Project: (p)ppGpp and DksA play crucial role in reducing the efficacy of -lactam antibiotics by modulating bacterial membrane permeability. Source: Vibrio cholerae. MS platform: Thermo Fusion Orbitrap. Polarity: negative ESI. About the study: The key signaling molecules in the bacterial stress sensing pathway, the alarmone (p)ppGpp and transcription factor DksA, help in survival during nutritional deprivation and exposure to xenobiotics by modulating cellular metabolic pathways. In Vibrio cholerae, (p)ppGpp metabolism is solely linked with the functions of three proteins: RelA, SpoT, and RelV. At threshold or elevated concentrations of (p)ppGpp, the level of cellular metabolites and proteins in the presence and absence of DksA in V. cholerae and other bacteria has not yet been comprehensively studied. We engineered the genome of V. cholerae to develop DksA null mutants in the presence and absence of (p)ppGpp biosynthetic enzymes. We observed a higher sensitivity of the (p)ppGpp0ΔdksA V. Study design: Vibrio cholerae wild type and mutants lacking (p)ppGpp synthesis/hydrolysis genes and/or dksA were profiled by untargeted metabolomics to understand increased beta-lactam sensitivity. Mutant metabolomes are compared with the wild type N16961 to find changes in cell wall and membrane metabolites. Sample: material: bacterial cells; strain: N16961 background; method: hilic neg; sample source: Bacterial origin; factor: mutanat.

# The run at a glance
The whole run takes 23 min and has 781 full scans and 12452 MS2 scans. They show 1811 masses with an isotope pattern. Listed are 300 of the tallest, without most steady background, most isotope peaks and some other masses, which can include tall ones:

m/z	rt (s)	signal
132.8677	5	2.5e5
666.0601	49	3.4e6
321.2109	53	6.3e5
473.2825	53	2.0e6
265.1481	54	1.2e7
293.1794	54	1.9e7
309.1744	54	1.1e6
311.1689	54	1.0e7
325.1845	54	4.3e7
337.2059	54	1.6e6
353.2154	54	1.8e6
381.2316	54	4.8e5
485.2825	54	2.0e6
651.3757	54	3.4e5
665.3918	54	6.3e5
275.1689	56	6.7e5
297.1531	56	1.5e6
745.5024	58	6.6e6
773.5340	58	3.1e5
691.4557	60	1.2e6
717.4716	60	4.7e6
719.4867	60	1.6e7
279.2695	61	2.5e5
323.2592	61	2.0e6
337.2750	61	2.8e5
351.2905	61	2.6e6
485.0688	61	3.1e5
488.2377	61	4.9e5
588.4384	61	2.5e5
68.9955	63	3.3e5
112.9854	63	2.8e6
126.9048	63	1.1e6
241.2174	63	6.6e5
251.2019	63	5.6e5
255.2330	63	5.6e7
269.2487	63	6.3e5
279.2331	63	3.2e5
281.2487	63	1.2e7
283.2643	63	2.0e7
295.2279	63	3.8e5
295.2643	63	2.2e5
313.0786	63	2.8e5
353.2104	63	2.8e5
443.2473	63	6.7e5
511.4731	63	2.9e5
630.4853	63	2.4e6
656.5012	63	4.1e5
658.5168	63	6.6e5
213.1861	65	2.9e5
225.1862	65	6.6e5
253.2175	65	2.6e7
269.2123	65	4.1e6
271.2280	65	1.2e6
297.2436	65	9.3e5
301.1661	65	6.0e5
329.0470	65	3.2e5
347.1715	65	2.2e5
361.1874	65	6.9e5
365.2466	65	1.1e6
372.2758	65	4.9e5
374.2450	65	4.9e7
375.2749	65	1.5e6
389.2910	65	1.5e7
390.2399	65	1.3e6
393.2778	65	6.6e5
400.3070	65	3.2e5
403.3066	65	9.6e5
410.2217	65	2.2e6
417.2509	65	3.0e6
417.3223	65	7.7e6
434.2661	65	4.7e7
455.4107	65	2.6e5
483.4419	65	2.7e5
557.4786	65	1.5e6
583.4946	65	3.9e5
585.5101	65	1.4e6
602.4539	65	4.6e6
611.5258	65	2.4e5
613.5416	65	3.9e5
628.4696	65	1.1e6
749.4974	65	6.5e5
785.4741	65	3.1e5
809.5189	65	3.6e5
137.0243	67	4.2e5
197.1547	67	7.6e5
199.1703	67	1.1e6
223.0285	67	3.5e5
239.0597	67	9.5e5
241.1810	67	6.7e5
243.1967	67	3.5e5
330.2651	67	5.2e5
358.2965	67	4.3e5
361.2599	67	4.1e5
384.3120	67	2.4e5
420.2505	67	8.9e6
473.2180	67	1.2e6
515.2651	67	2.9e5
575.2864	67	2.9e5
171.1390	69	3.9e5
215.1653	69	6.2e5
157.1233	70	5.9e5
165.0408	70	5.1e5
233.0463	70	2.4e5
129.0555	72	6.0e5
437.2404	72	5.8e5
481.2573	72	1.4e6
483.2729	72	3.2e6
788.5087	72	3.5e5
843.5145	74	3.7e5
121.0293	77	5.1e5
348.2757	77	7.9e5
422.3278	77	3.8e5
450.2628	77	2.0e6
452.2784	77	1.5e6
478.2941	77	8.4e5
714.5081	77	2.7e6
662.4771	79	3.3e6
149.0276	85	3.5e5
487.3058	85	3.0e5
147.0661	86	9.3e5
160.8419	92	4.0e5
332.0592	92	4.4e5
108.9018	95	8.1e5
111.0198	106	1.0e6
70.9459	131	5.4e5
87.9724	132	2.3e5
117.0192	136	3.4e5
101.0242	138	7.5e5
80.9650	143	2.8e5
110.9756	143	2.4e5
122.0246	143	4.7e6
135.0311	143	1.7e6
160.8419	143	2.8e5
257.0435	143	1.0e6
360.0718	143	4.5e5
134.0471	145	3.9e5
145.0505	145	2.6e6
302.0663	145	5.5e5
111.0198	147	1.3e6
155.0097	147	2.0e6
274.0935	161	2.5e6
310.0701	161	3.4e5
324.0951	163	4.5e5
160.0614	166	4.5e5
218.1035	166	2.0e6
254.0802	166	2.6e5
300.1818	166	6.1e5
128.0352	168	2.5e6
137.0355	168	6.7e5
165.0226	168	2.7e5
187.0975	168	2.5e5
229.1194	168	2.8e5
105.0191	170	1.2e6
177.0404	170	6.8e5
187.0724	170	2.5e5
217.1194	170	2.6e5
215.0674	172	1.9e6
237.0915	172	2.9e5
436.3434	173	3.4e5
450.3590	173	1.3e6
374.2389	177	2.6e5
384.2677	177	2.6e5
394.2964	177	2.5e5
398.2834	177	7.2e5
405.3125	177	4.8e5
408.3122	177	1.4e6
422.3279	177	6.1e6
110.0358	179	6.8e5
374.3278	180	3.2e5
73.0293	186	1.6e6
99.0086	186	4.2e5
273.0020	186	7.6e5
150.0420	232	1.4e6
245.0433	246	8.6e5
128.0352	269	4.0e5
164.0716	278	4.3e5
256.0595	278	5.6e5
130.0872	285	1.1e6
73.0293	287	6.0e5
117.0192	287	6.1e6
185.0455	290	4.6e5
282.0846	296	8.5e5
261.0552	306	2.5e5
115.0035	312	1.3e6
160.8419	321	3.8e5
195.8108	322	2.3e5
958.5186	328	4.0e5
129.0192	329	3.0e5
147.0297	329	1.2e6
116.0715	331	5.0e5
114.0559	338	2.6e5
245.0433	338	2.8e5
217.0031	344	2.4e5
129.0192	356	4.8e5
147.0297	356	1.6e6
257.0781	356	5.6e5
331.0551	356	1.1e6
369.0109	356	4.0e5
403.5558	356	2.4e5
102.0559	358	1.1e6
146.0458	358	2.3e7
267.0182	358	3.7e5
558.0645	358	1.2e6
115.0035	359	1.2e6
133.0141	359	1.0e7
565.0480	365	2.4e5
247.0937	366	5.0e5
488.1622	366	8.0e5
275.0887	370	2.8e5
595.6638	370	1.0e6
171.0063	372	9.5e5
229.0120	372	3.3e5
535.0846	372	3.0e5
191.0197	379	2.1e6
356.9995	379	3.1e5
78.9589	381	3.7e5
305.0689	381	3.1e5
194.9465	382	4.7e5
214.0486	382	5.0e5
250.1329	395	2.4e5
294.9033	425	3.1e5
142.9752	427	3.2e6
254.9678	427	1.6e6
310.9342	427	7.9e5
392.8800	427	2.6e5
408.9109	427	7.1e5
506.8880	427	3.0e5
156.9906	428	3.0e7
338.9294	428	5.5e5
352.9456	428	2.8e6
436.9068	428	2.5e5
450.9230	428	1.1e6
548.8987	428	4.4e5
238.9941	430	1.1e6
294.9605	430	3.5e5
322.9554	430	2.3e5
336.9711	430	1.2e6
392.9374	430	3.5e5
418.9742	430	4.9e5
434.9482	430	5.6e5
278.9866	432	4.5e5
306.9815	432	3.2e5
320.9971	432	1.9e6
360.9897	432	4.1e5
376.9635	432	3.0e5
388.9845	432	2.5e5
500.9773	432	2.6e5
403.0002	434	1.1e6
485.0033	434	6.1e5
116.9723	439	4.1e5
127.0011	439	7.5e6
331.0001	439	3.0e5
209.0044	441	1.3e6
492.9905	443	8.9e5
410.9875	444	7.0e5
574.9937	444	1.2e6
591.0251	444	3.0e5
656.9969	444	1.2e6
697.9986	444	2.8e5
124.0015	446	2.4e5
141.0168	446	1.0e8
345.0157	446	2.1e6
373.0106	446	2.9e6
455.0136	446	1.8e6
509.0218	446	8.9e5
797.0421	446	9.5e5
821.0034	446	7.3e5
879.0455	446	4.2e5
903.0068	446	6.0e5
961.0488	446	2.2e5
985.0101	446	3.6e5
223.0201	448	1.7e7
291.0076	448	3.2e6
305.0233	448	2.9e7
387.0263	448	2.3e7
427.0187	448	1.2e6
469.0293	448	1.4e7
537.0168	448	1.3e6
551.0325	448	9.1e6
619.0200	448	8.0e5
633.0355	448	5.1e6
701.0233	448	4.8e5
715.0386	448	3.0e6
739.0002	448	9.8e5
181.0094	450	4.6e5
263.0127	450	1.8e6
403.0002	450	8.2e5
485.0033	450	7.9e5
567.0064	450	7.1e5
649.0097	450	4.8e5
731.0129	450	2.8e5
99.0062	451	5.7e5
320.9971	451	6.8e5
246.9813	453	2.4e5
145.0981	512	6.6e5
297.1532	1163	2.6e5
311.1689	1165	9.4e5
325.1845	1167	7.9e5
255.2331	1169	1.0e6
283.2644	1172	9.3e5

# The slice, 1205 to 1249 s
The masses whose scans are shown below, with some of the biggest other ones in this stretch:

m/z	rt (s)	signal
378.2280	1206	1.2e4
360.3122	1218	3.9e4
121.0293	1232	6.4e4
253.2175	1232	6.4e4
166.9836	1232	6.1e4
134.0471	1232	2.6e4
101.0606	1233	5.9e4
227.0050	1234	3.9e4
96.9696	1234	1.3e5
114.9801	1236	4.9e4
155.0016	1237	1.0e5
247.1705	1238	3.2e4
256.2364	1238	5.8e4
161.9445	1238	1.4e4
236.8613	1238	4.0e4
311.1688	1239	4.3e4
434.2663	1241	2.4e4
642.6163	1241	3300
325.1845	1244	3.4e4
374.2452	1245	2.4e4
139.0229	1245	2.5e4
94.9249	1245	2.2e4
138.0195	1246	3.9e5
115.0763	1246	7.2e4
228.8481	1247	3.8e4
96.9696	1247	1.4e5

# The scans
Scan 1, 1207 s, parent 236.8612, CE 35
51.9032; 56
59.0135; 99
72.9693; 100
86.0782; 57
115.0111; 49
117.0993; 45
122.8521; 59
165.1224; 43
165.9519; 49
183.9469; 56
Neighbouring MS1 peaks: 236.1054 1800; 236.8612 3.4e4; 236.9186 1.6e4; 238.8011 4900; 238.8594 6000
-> Likely inorganic or metal-containing ion. This scan alone may not settle the call.

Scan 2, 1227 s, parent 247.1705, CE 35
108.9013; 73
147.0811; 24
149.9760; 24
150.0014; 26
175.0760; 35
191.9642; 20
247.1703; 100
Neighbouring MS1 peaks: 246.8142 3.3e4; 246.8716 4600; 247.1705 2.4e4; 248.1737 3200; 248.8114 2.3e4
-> Tentative composition C16H23O2-. The spectrum may be mixed.

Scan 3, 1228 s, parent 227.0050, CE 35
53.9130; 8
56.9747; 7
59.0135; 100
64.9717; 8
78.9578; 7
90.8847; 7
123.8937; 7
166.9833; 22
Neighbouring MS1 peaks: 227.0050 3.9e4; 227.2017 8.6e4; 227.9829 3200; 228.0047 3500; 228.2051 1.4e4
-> Tentative composition C6H11O5S2-. This scan alone may not settle the call. The spectrum may be mixed.
Peaks:
59.0135 = C2H3O2-
166.9833 = C4H7O3S2- loss of C2H4O2

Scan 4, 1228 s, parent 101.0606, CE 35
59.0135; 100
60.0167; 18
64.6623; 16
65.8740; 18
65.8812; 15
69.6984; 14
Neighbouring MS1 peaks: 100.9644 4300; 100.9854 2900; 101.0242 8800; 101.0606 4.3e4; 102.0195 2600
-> Tentative composition C5H9O2-.
Peaks:
59.0135 = C2H3O2- loss of C3H6

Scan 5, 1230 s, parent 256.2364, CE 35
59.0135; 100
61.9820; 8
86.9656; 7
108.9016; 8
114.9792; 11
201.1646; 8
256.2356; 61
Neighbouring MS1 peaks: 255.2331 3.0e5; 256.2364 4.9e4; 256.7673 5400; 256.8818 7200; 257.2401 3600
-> Ion C16H31O2-, likely [M-H]- of C16H32O2; structure open. The selected precursor is its M+1 isotope peak.

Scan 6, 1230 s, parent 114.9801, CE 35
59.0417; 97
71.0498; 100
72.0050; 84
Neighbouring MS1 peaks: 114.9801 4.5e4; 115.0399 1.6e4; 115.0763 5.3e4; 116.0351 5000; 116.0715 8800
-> Tentative composition CH4ClO4-. Another ion of the same compound would help confirm this. Much of the strong signal is not assigned to this ion. The spectrum may be mixed.

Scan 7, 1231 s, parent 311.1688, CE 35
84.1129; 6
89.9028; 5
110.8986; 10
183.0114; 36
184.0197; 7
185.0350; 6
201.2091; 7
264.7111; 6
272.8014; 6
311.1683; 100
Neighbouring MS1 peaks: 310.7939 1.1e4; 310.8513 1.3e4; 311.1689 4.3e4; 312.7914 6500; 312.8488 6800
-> The ion is C17H27O3S-. This scan alone may not settle the call.

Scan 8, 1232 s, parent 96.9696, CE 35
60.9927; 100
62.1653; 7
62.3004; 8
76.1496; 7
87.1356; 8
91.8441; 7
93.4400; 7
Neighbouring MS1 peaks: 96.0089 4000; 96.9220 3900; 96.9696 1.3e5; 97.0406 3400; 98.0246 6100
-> Tentative composition CH2ClO3-. This scan alone may not settle the call.
Peaks:
60.9927 = CHO3- loss of HCl
Chance of each structure:
chloromethanetriol, OC(O)(O)Cl as [M-H]-: 15%
Carbonic acid, O=C(O)O as [M+Cl]-: 14%
something else: 71%

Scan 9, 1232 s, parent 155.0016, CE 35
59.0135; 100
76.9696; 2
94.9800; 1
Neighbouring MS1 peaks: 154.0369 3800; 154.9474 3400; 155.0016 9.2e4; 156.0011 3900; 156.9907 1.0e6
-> Tentative composition C3H7O5S-. This spectrum alone may not be enough to confirm it.
Peaks:
59.0135 = C2H3O2- loss of CH4O3S
Chance of each structure for C3H8O5S [M-H]-:
LLQ, O=S(=O)(O)CC(O)CO: 39%
something else: 61%

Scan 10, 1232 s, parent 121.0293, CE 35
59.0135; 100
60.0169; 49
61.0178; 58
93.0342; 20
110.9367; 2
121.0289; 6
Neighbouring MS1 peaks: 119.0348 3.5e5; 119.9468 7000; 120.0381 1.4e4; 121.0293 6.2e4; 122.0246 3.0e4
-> Ion C7H5O2-, likely [M-H]- of C7H6O2; structure open.

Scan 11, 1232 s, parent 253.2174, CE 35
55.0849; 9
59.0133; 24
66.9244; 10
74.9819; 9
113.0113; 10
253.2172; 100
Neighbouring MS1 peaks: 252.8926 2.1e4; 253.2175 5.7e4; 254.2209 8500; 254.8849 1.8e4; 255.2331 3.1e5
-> Tentative composition C16H29O2-.

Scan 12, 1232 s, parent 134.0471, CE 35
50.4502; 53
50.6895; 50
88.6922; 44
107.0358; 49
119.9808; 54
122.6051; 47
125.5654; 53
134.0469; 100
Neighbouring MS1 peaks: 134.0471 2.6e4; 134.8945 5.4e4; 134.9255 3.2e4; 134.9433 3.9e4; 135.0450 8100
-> The ion is C5H4N5-. This scan alone may not settle the call. Much of the strong signal is not assigned to this ion.

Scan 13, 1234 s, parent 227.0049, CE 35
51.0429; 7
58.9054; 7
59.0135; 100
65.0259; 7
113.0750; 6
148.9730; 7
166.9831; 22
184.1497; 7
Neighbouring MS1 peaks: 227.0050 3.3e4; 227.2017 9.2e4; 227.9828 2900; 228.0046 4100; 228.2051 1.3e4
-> Tentative composition C6H11O5S2-. This scan alone may not settle the call. The spectrum may be mixed.
Peaks:
59.0135 = C2H3O2-
148.9730 = C4H5O2S2- loss of C2H6O3
166.9831 = C4H7O3S2- loss of C2H4O2

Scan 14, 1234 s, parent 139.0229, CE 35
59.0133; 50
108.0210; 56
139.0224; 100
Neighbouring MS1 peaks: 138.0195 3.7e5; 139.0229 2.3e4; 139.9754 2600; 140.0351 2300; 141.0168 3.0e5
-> Tentative composition C6H4NO3-. The selected precursor is its M+1 isotope peak.

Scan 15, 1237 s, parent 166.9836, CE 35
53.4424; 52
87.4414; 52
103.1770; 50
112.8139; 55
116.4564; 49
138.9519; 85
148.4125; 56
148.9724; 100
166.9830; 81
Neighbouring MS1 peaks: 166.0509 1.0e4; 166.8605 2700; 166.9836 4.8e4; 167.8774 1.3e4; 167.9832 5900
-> Likely inorganic or metal-containing ion. This scan alone may not settle the call.

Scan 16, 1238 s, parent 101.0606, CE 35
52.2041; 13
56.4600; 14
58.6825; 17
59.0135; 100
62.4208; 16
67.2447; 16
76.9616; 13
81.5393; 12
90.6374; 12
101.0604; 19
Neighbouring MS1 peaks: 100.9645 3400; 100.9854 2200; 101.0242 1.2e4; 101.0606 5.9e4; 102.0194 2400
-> Tentative composition C5H9O2-. This scan alone may not settle the call.

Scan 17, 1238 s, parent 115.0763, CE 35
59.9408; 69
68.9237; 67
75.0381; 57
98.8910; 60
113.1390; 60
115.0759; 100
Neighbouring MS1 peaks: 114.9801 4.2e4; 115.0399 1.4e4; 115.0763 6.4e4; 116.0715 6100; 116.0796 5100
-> The ion is C6H11O2-. This scan alone may not settle the call. Much of the strong signal is not assigned to this ion.

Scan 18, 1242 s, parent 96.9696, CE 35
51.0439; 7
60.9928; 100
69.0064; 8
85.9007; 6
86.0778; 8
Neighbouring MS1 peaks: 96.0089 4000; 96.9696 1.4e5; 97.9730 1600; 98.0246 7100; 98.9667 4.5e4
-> Ion CH2ClO3-, likely [M-H]- of CH3ClO3; structure open. This scan alone may not settle the call.
Peaks:
60.9928 = CHO3- loss of HCl
Chance of each structure:
chloromethanetriol, OC(O)(O)Cl as [M-H]-: 28%
Carbonic acid, O=C(O)O as [M+Cl]-: 11%
something else: 61%

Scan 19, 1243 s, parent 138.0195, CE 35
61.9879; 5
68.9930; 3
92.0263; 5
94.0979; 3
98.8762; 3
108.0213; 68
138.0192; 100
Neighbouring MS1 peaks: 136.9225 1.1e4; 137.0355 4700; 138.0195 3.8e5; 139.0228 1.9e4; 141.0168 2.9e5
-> Ion C6H4NO3-, likely [M-H]- of C6H5NO3; structure open.

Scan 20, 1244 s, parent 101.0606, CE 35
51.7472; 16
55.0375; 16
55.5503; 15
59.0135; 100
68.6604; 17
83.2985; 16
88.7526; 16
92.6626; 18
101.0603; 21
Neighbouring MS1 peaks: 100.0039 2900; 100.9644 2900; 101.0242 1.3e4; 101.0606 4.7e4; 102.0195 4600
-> The ion is C5H9O2-. This scan alone may not settle the call.

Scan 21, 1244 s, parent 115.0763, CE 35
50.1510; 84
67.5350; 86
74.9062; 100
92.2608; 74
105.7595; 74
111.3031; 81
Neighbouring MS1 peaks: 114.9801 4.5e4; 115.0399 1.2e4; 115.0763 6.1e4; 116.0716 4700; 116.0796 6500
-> Tentative composition C6H11O2-. This scan alone may not settle the call. Much of the strong signal is not assigned to this ion.

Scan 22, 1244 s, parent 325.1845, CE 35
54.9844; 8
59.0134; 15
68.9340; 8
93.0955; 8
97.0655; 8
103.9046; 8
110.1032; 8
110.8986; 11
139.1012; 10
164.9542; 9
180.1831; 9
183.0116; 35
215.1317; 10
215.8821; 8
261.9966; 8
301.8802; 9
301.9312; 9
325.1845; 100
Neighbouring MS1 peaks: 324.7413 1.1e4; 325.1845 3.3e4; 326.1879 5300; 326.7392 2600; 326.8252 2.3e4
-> The ion is C18H29O3S-. This scan alone may not settle the call.

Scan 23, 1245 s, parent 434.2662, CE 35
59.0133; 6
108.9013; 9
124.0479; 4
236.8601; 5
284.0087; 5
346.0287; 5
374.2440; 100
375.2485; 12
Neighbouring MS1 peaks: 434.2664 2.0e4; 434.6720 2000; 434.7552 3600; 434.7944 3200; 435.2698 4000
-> Ion C23H36N3O5-, likely [M+CH3COO]- of C21H33N3O3; structure open. Likely class: Benzene and substituted derivatives.
Peaks:
59.0133 = C2H3O2-
374.2440 = C21H32N3O3- loss of C2H4O2
Chance of each structure for C21H33N3O3 [M+CH3COO]-:
CC(C)(C)C(=O)Nc1cc(NC(=O)C(C)(C)C)cc(NC(=O)C(C)(C)C)c1: 30%
N-[3,5-bis(3-methylbutanoylamino)phenyl]-3-methylbutanamide, CC(C)CC(=O)Nc1cc(NC(=O)CC(C)C)cc(NC(=O)CC(C)C)c1: 4%
something else: 66%

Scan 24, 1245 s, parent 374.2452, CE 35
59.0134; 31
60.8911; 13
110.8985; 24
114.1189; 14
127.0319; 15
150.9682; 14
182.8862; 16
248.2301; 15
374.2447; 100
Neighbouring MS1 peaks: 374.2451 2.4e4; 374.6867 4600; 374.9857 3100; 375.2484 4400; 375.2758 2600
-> Tentative composition C21H32N3O3-. Another ion of the same compound would help confirm this.

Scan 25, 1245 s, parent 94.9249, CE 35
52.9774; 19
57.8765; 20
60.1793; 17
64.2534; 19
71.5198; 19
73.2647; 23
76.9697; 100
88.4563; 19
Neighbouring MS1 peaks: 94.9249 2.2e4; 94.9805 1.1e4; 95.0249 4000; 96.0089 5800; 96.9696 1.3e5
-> Likely inorganic or metal-containing ion. This scan alone may not settle the call.

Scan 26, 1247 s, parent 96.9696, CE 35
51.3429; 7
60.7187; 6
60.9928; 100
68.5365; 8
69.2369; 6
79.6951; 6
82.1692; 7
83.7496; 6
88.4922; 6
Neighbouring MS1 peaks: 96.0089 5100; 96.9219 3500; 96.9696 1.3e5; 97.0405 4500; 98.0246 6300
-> Tentative composition CH2ClO3-. This scan alone may not settle the call.
Peaks:
60.9928 = CHO3- loss of HCl
Chance of each structure:
Carbonic acid, O=C(O)O as [M+Cl]-: 20%
chloromethanetriol, OC(O)(O)Cl as [M-H]-: 9%
something else: 71%

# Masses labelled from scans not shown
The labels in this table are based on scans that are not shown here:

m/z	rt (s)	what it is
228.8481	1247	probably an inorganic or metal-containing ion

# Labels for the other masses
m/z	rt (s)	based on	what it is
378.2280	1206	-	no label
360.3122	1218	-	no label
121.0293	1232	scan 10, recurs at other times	probably C7H6O2 [M-H]- (perhaps background, or a peak's tail)
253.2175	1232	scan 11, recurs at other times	tentatively C16H29O2- (perhaps background, or a peak's tail)
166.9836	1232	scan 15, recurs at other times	probably an inorganic or metal-containing ion (perhaps background, or a peak's tail)
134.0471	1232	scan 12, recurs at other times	probably C5H4N5- (the spectrum may be mixed) (perhaps background, or a peak's tail)
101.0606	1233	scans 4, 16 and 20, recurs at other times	tentatively C5H9O2- (perhaps background, or a peak's tail)
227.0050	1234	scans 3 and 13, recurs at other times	tentatively C6H11O5S2- (the spectrum may be mixed) (perhaps background, or a peak's tail)
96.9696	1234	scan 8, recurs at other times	tentatively CH2ClO3- (perhaps background, or a peak's tail)
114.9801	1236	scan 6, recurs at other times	tentatively CH4ClO4- (the spectrum may be mixed) (perhaps background, or a peak's tail)
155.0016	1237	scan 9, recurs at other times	tentatively C3H7O5S- (perhaps background, or a peak's tail)
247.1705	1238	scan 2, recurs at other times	tentatively C16H23O2- (the spectrum may be mixed) (perhaps background, or a peak's tail)
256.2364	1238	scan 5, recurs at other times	perhaps an isotope peak of C16H31O2- (perhaps background, or a peak's tail)
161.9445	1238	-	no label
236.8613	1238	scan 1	probably an inorganic or metal-containing ion
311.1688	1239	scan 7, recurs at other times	probably C17H27O3S- (perhaps background, or a peak's tail)
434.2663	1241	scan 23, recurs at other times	probably C21H33N3O3 [M+CH3COO]- (perhaps background, or a peak's tail)
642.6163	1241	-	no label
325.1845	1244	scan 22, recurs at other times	probably C18H29O3S- (perhaps background, or a peak's tail)
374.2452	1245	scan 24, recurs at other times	tentatively C21H32N3O3- (perhaps background, or a peak's tail)
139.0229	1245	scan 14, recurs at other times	perhaps an isotope peak of C6H4NO3- (perhaps background, or a peak's tail)
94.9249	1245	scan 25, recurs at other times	probably an inorganic or metal-containing ion (perhaps background, or a peak's tail)
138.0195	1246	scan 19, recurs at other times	probably C6H5NO3 [M-H]- (perhaps background, or a peak's tail)
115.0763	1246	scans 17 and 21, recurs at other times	probably C6H11O2- (the spectrum may be mixed) (perhaps background, or a peak's tail)
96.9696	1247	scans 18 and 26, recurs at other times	probably CH3ClO3 [M-H]- (perhaps background, or a peak's tail)